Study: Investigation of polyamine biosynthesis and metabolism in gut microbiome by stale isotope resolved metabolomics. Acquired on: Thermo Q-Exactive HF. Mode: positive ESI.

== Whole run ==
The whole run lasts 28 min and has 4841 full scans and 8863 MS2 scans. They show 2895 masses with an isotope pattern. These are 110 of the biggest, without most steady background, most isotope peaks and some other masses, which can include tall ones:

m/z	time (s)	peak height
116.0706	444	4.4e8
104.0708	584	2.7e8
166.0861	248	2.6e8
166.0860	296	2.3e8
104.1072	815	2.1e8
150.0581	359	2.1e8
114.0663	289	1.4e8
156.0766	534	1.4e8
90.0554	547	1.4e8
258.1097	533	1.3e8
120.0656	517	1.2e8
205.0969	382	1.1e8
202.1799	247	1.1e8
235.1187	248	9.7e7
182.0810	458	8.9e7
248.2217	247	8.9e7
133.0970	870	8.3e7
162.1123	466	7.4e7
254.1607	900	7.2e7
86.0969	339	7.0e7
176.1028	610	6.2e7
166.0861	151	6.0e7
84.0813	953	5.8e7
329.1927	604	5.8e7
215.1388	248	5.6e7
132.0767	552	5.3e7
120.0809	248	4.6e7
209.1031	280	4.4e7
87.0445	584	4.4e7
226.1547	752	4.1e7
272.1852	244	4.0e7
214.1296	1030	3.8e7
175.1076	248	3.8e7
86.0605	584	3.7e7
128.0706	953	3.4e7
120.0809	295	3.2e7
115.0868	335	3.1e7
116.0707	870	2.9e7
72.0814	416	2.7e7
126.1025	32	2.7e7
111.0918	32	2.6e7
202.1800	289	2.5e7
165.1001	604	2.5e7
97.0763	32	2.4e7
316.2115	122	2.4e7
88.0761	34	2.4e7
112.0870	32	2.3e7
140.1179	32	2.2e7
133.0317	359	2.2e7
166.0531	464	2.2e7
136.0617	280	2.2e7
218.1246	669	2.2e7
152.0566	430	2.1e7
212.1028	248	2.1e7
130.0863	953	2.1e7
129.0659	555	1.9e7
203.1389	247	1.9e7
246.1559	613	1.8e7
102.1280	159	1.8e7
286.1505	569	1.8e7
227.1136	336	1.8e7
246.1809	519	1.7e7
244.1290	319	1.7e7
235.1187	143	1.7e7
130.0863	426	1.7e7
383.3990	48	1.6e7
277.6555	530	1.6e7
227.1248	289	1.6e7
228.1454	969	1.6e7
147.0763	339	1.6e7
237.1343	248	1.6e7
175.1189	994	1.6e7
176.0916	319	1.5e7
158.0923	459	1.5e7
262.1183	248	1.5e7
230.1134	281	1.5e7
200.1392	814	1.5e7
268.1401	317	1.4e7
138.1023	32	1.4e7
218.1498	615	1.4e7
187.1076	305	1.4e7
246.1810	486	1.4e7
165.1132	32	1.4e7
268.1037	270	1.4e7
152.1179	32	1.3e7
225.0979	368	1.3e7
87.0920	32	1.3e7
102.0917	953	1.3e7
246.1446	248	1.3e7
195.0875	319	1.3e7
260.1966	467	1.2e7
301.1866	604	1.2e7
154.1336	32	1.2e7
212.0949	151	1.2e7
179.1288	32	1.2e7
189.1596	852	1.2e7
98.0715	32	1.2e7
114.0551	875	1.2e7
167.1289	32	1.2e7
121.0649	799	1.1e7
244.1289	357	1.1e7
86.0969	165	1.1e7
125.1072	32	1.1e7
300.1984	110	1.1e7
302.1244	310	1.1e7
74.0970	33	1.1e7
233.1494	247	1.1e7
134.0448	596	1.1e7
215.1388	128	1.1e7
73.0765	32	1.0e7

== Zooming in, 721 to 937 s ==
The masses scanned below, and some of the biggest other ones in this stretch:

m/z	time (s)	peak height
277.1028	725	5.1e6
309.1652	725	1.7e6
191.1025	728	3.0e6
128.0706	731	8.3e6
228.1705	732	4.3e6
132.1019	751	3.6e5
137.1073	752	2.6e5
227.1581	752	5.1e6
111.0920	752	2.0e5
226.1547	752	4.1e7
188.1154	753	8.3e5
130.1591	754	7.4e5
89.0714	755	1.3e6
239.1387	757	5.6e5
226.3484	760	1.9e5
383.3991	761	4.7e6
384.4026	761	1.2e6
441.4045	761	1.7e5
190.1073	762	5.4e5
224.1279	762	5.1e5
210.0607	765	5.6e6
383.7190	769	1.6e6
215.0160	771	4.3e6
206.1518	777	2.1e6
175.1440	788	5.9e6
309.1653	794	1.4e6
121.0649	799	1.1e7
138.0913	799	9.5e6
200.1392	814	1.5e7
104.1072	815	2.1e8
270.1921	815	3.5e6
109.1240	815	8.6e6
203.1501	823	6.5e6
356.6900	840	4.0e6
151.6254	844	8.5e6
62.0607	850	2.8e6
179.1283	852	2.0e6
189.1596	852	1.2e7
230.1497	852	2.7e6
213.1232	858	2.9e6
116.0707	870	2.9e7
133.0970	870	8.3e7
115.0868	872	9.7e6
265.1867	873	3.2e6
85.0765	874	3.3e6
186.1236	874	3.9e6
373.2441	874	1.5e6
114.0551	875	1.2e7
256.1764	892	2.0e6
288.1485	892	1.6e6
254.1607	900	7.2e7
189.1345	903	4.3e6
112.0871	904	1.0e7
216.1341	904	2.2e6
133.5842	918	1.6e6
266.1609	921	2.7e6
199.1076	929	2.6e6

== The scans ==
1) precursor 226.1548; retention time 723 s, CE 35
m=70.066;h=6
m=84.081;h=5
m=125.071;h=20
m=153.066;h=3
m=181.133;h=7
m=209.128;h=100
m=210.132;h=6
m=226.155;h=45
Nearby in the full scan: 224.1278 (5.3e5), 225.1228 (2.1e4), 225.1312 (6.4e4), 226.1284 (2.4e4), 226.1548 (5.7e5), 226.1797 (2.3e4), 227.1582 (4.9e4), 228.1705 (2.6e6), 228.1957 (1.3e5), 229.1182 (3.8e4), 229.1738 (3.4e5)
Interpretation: Ion C11H20N3O2+, likely [M+H]+ of C11H19N3O2; structure open. Estimated probability 0.98. Class: Carboxylic acids and derivatives.
Chance of each structure for C11H19N3O2 [M+H]+:
- NCCCCC1NC(=O)C2CCCN2C1=O, p=40%
- none of these, p=60%
Annotated peaks:
- 70.066: C4H8N+ (loss of C7H12N2O2)
- 84.081: C5H10N+ (loss of C6H10N2O2)
- 125.071: C6H9N2O+ (loss of C5H11NO)
- 181.133: C10H17N2O+ (loss of CH3NO)
- 209.128: C11H17N2O2+ (loss of NH3)
- 226.155: C11H20N3O2+ precursor

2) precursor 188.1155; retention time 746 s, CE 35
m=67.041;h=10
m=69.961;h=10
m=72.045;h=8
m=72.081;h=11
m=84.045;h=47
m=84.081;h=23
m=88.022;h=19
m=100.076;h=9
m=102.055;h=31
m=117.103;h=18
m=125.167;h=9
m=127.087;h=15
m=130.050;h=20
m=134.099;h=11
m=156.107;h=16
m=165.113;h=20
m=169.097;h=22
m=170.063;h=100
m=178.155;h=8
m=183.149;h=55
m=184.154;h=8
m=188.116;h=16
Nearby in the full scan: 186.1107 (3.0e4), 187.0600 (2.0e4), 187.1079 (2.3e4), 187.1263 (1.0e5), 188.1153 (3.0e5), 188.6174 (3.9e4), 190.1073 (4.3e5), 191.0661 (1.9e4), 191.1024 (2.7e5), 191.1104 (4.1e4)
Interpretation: Fragments with one fitting formula: 130.050 C5H8NO3+, 127.087 C6H11N2O+, 117.103 C5H13N2O+, 84.081 C5H10N+, 72.081 C4H10N+.

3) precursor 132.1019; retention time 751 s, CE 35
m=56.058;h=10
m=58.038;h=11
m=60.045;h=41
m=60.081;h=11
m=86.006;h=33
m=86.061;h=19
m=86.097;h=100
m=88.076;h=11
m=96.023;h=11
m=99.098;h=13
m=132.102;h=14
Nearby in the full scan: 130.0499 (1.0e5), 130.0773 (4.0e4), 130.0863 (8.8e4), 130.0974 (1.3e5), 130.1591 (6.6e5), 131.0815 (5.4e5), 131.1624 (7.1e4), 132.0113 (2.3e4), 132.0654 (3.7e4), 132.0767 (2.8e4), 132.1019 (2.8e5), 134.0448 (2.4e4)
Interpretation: Ion C6H14NO2+, likely [M+H]+ of C6H13NO2; structure open. Estimated probability 0.97. Class: Carboxylic acids and derivatives.
Chance of each structure for C6H13NO2 [M+H]+:
- Leucine, CC(C)CC(N)C(=O)O, p=22%
- 2-(propylamino)propanoic acid, CCCNC(C)C(=O)O, p=4%
- Isoleucine, CCC(C)C(N)C(=O)O, p=4%
- none of these, p=70%
Annotated peaks:
- 60.045: C2H6NO+ (loss of C4H8O)
- 60.081: C3H10N+ (loss of C3H4O2)
- 86.061: C4H8NO+ (loss of C2H6O)
- 86.097: C5H12N+ (loss of CH2O2)
- 88.076: C4H10NO+ (loss of C2H4O)
- 132.102: C6H14NO2+ precursor

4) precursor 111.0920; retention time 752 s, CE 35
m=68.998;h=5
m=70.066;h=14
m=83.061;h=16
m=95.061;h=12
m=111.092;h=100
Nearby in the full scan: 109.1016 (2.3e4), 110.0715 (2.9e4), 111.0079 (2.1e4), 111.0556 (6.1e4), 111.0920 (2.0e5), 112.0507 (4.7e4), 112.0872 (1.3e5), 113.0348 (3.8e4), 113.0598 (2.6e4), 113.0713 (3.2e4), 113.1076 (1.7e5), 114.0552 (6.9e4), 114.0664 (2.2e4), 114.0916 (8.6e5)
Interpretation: Ion formula C6H11N2+; adduct and structure open. Estimated probability 0.99.
Annotated peaks:
- 70.066: C4H8N+ (loss of C2H3N)
- 83.061: C4H7N2+ (loss of C2H4)
- 95.061: C5H7N2+ (loss of CH4)
- 111.092: C6H11N2+ precursor

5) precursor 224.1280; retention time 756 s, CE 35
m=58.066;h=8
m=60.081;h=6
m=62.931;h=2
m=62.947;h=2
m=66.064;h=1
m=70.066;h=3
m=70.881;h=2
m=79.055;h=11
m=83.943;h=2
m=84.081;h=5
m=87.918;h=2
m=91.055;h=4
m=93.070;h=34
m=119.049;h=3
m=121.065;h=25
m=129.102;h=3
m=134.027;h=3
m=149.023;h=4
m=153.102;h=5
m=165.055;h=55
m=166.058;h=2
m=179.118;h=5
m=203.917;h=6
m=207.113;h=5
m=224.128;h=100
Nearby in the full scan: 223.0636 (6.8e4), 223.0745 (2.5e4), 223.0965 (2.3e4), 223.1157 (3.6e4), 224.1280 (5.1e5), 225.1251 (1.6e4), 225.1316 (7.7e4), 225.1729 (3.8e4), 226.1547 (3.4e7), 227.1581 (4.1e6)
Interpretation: Ion formula C12H18NO3+; adduct and structure open. Estimated probability 1.00.
Chance of each structure for C12H18NO3 [M]+:
- tyrosine betaine, C[N+](C)(C)C(Cc1ccc(O)cc1)C(=O)O, p=10%
- C[N+](C)(C)CC(OC(=O)O)c1ccccc1 (in silico), p=5%
- none of these, p=85%
Annotated peaks:
- 58.066: C3H8N+ (loss of C9H10O3)
- 60.081: C3H10N+ (loss of C9H8O3)
- 70.066: C4H8N+ (loss of C8H10O3)
- 79.055: C6H7+ (loss of C6H11NO3)
- 84.081: C5H10N+ (loss of C7H8O3)
- 91.055: C7H7+ (loss of C5H11NO3)
- 93.070: C7H9+ (loss of C5H9NO3)
- 119.049: C8H7O+ (loss of C4H11NO2)
- 121.065: C8H9O+ (loss of C4H9NO2)
- 165.055: C9H9O3+ (loss of C3H9N)
- 224.128: C12H18NO3+ precursor

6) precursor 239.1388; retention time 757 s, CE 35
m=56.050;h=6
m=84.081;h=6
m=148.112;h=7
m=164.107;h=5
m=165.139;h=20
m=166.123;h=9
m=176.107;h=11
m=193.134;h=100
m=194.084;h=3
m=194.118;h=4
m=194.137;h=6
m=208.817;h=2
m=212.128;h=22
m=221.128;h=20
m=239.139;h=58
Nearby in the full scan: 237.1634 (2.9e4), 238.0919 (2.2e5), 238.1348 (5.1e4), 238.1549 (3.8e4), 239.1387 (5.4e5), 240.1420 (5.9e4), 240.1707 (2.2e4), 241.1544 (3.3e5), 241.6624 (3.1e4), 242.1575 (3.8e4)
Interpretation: Ion formula C12H19N2O3+; adduct and structure open. Estimated probability 0.98. Class: Carboxylic acids and derivatives.
Annotated peaks:
- 56.050: C3H6N+ (loss of C9H13NO3)
- 84.081: C5H10N+ (loss of C7H9NO3)
- 148.112: C10H14N+ (loss of C2H5NO3)
- 164.107: C10H14NO+ (loss of C2H5NO2)
- 165.139: C10H17N2+ (loss of C2H2O3)
- 166.123: C10H16NO+ (loss of C2H3NO2)
- 176.107: C11H14NO+ (loss of CH5NO2)
- 193.134: C11H17N2O+ (loss of CH2O2)
- 212.128: C11H18NO3+ (loss of HCN)
- 221.128: C12H17N2O2+ (loss of H2O)
- 239.139: C12H19N2O3+ precursor

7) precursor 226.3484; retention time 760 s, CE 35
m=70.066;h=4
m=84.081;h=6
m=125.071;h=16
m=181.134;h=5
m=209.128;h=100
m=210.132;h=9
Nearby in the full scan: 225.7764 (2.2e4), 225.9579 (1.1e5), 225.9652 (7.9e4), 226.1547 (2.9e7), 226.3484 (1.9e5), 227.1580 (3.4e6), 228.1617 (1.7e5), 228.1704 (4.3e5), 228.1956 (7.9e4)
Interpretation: No confident match or formula. The spectrum may be mixed.

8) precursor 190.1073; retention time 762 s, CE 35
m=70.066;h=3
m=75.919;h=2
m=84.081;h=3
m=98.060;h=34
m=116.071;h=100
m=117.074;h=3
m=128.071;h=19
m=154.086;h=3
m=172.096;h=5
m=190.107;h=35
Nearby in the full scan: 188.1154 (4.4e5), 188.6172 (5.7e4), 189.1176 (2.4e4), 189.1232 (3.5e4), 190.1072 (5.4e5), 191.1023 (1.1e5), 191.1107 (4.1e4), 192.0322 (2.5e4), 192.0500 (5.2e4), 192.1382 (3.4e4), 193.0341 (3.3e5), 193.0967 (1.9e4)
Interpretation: Ion formula C8H16NO4+; adduct and structure open. Estimated probability 1.00. Class: Carboxylic acids and derivatives.
Annotated peaks:
- 98.060: C5H8NO+ (loss of C3H8O3)
- 116.071: C5H10NO2+ (loss of C3H6O2)
- 128.071: C6H10NO2+ (loss of C2H6O2)
- 172.096: C8H14NO3+ (loss of H2O)
- 190.107: C8H16NO4+ precursor

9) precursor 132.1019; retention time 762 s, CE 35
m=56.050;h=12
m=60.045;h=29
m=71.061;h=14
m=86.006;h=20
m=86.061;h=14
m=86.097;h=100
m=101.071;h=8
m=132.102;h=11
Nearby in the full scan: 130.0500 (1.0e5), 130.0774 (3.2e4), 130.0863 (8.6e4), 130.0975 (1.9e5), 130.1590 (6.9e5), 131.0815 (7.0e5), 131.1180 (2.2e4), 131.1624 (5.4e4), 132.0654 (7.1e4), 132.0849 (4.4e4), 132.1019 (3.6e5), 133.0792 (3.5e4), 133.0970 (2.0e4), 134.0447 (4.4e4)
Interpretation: Ion C6H14NO2+, likely [M+H]+ of C6H13NO2; structure open. Estimated probability 0.99. Class: Carboxylic acids and derivatives.
Chance of each structure for C6H13NO2 [M+H]+:
- Leucine, CC(C)CC(N)C(=O)O, p=23%
- 2-(propylamino)propanoic acid, CCCNC(C)C(=O)O, p=4%
- Isoleucine, CCC(C)C(N)C(=O)O, p=4%
- none of these, p=69%
Annotated peaks:
- 56.050: C3H6N+ (loss of C3H8O2)
- 60.045: C2H6NO+ (loss of C4H8O)
- 86.061: C4H8NO+ (loss of C2H6O)
- 86.097: C5H12N+ (loss of CH2O2)
- 132.102: C6H14NO2+ precursor

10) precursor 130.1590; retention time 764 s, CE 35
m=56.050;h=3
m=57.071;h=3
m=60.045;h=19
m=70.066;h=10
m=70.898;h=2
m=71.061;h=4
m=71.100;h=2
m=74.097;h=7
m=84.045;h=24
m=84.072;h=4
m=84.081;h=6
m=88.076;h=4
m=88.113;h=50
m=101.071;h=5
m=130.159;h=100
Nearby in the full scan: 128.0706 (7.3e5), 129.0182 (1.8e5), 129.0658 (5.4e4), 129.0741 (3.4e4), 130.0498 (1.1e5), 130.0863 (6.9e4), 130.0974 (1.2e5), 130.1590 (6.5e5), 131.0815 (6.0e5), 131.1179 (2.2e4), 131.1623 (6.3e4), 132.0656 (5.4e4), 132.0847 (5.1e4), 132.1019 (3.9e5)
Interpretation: Ion formula C8H20N+; adduct and structure open.

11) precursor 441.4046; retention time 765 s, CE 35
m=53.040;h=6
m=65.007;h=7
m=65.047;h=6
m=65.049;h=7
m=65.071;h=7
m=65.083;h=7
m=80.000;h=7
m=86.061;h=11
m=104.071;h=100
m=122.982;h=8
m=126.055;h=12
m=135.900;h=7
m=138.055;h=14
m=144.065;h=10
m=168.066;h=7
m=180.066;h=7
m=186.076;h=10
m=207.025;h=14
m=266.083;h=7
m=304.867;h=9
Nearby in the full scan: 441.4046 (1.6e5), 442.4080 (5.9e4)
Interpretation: Formula candidates: C26H53N2O3+ 0.68. Top candidate: [M+H]+ of C26H52N2O3. If C26H53N2O3+: assigned ions: 144.065 C6H10NO3+, 138.055 C7H8NO2+, 126.055 C6H8NO2+, 104.071 C4H10NO2+, 86.061 C4H8NO+, 53.040 C4H5+.

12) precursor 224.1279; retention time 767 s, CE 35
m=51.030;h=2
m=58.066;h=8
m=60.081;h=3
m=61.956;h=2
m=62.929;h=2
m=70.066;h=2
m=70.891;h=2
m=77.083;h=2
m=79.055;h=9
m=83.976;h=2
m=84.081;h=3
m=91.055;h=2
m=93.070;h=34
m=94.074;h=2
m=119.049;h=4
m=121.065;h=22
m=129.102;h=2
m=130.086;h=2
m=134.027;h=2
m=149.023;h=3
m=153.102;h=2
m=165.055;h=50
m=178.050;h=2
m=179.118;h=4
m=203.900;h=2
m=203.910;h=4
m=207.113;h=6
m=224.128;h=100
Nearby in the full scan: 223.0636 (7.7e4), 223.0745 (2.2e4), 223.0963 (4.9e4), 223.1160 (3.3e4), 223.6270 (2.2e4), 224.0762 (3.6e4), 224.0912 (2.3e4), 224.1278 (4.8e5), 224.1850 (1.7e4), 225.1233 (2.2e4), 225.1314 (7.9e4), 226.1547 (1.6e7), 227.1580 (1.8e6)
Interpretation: Ion formula C12H18NO3+; adduct and structure open. Estimated probability 1.00.
Chance of each structure for C12H18NO3 [M]+:
- tyrosine betaine, C[N+](C)(C)C(Cc1ccc(O)cc1)C(=O)O, p=10%
- C[N+](C)(C)CC(OC(=O)O)c1ccccc1 (in silico), p=5%
- none of these, p=85%
Annotated peaks:
- 58.066: C3H8N+ (loss of C9H10O3)
- 60.081: C3H10N+ (loss of C9H8O3)
- 79.055: C6H7+ (loss of C6H11NO3)
- 84.081: C5H10N+ (loss of C7H8O3)
- 91.055: C7H7+ (loss of C5H11NO3)
- 93.070: C7H9+ (loss of C5H9NO3)
- 119.049: C8H7O+ (loss of C4H11NO2)
- 121.065: C8H9O+ (loss of C4H9NO2)
- 165.055: C9H9O3+ (loss of C3H9N)
- 224.128: C12H18NO3+ precursor

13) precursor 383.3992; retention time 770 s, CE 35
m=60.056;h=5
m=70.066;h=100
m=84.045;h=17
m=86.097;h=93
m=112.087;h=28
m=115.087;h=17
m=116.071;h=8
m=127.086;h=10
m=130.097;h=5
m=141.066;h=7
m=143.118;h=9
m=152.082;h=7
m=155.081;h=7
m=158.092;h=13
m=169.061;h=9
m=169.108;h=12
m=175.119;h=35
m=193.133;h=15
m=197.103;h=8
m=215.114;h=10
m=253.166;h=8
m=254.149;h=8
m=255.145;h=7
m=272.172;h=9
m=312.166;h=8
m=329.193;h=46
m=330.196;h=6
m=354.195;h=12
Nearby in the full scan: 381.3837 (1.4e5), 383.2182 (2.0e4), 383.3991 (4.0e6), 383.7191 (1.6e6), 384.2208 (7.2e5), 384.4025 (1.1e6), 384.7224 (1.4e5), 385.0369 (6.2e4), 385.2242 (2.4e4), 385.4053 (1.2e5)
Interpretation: Tentative composition C24H51N2O+. This ion alone may not settle the call. Estimated probability 0.65.
Annotated peaks:
- 70.066: C4H8N+
- 84.045: C4H6NO+
- 86.097: C5H12N+
- 115.087: C5H11N2O+
- 143.118: C7H15N2O+

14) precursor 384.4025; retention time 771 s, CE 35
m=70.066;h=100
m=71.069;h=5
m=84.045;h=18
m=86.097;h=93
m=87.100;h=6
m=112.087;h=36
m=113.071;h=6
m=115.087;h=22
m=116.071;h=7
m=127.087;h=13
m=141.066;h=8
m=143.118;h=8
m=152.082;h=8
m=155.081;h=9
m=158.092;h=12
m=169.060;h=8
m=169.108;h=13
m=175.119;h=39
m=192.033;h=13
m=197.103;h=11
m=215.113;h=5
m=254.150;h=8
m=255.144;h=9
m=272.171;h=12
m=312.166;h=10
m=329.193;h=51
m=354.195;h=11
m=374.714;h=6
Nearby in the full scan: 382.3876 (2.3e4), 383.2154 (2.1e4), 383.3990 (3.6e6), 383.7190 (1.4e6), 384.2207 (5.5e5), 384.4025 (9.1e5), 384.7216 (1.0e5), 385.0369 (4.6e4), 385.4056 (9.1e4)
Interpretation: Fragments with one fitting formula: 169.108 C7H13N4O+, 158.092 C6H12N3O2+, 152.082 C7H10N3O+, 143.118 C7H15N2O+, 141.066 C6H9N2O2+, 127.087 C6H11N2O+, 116.071 C5H10NO2+, 115.087 C5H11N2O+, 113.071 C5H9N2O+, 112.087 C5H10N3+, 86.097 C5H12N+, 84.045 C4H6NO+, 70.066 C4H8N+. The spectrum may be mixed.

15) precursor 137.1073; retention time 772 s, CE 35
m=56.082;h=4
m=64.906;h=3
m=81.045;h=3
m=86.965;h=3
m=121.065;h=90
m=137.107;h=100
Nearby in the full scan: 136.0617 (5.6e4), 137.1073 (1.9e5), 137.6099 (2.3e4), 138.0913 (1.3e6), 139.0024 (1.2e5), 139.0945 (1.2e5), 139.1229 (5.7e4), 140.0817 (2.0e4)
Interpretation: Ion formula C8H13N2+; adduct and structure open. A better scan would help confirm this.

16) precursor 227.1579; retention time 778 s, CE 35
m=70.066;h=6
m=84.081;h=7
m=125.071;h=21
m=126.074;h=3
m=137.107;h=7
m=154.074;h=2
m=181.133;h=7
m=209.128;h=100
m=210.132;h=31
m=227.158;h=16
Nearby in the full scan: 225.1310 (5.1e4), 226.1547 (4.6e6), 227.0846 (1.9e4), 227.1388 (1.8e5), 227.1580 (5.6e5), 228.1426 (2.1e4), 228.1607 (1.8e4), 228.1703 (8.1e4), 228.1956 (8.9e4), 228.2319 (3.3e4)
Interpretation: Ion C11H20N3O2+, likely [M+H]+ of C11H19N3O2; structure open. The selected precursor is its M+1 isotope peak. Estimated probability 0.91.

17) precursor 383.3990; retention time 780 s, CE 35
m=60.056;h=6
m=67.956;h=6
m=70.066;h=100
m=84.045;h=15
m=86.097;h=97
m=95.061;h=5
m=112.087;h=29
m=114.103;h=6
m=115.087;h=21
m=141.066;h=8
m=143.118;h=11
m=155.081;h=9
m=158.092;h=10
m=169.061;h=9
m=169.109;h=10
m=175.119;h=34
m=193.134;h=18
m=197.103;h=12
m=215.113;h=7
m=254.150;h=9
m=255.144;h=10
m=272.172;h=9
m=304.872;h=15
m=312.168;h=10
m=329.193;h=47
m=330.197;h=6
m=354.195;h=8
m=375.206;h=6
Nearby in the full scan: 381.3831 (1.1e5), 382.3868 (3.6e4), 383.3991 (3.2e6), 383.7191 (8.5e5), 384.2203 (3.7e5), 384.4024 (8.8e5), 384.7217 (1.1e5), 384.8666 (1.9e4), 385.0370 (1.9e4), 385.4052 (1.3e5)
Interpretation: Ion formula C24H51N2O+; adduct and structure open. This ion alone may not settle the call. Estimated probability 0.95.
Annotated peaks:
- 70.066: C4H8N+
- 84.045: C4H6NO+
- 86.097: C5H12N+
- 115.087: C5H11N2O+
- 143.118: C7H15N2O+

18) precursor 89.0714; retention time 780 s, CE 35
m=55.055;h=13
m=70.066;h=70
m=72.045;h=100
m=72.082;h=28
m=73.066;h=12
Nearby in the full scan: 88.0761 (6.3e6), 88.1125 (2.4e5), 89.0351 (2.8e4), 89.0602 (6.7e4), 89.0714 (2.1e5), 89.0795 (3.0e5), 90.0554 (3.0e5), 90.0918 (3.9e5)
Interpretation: Precursor loses NH3 to 72.045. Fragments with one fitting formula: 72.045 C3H6NO+. The spectrum may be mixed.

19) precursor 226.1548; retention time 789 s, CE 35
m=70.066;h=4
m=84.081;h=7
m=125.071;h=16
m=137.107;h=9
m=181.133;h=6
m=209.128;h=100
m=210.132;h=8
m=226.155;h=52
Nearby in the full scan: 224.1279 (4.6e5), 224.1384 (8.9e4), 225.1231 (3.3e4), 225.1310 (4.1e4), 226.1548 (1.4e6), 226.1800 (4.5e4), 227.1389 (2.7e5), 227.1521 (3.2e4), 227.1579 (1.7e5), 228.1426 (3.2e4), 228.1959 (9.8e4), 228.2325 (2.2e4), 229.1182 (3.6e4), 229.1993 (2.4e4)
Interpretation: Ion C11H20N3O2+, likely [M+H]+ of C11H19N3O2; structure open. Estimated probability 0.98.
Chance of each structure for C11H19N3O2 [M+H]+:
- NCCCCC1NC(=O)C2CCCN2C1=O, p=40%
- none of these, p=60%
Annotated peaks:
- 84.081: C5H10N+ (loss of C6H10N2O2)
- 125.071: C6H9N2O+ (loss of C5H11NO)
- 137.107: C8H13N2+ (loss of C3H7NO2)
- 181.133: C10H17N2O+ (loss of CH3NO)
- 209.128: C11H17N2O2+ (loss of NH3)
- 226.155: C11H20N3O2+ precursor

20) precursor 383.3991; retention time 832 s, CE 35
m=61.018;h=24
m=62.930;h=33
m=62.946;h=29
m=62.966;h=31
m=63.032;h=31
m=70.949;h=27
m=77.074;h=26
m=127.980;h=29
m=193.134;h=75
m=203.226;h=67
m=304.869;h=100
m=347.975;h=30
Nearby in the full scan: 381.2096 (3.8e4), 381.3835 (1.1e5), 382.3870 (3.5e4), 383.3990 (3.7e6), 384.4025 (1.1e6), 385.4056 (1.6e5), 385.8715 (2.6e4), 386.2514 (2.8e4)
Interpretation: Tentative composition C24H51N2O+. This ion alone may not settle the call. Some main peaks are unassigned, so the spectrum may be mixed.

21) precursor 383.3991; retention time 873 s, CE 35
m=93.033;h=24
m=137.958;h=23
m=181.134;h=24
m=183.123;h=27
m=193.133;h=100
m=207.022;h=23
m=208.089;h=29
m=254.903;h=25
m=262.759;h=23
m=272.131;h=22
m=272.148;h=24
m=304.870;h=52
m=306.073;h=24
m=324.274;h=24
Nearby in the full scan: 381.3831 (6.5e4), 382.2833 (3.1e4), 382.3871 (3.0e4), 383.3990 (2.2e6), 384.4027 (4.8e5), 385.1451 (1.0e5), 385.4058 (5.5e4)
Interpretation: Tentative composition C24H51N2O+. This ion alone may not settle the call. Some main peaks are unassigned, so the spectrum may be mixed.

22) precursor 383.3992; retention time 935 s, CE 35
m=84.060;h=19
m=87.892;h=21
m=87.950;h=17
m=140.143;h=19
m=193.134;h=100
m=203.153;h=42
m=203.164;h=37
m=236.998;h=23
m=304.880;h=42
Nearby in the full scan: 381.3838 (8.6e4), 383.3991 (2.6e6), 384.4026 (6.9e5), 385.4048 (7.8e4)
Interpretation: Tentative composition C24H51N2O+. This ion alone may not settle the call.

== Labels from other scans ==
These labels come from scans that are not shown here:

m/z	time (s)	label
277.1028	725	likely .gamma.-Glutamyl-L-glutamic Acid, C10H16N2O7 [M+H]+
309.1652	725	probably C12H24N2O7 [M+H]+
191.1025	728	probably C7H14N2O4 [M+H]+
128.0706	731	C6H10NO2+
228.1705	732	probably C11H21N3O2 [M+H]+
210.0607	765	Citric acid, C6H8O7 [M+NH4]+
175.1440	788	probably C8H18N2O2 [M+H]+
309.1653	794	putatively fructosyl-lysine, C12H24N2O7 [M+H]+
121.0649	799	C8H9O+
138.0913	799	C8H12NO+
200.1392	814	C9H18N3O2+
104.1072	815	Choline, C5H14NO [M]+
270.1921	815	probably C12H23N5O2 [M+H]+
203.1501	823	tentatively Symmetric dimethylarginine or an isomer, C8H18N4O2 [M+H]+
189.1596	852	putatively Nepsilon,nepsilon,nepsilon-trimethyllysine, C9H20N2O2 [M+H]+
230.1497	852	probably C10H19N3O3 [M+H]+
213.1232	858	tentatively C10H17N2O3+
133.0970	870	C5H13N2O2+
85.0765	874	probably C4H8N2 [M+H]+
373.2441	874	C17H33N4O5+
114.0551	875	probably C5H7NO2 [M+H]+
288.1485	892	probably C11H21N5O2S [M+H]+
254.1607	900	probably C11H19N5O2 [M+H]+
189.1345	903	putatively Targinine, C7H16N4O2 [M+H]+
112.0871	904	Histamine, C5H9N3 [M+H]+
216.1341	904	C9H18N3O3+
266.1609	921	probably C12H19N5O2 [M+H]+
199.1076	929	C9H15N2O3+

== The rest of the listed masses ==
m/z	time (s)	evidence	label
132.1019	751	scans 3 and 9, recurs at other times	probably C6H13NO2 [M+H]+ (perhaps background, or a peak's tail)
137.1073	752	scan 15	probably C8H13N2+
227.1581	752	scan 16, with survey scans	probably an isotope peak of 226.1547
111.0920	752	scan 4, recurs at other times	C6H11N2+ (perhaps background, or a peak's tail)
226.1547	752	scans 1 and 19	probably C11H19N3O2 [M+H]+
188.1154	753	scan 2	not assigned
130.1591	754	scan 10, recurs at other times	probably C8H20N+ (perhaps background, or a peak's tail)
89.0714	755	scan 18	not assigned
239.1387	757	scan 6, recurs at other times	C12H19N2O3+ (perhaps background, or a peak's tail)
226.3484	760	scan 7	not assigned
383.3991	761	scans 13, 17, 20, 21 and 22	tentatively C24H51N2O+
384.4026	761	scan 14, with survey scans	probably an isotope peak of 383.3991
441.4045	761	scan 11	not assigned
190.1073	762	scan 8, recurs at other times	C8H16NO4+ (perhaps background, or a peak's tail)
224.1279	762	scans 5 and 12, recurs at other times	C12H18NO3+ (perhaps background, or a peak's tail)
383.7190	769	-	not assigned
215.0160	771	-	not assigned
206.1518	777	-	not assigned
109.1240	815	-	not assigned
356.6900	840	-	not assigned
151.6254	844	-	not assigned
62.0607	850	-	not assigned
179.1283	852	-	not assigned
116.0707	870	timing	probably [M+H-NH3]+ of the molecule that gives 133.0970 (C5H12N2O2)
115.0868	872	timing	probably [M+H-H2O]+ of the molecule that gives 133.0970 (C5H12N2O2)
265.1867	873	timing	probably [2M+H]+ of the molecule that gives 133.0970 (C5H12N2O2)
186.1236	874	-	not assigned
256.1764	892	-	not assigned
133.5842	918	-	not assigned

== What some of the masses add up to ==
- At 870 s, 4 masses probably come from one molecule, C5H12N2O2: 133.0970 [M+H]+, 115.0868 [M+H-H2O]+, 265.1867 [2M+H]+ and 116.0707 [M+H-NH3]+.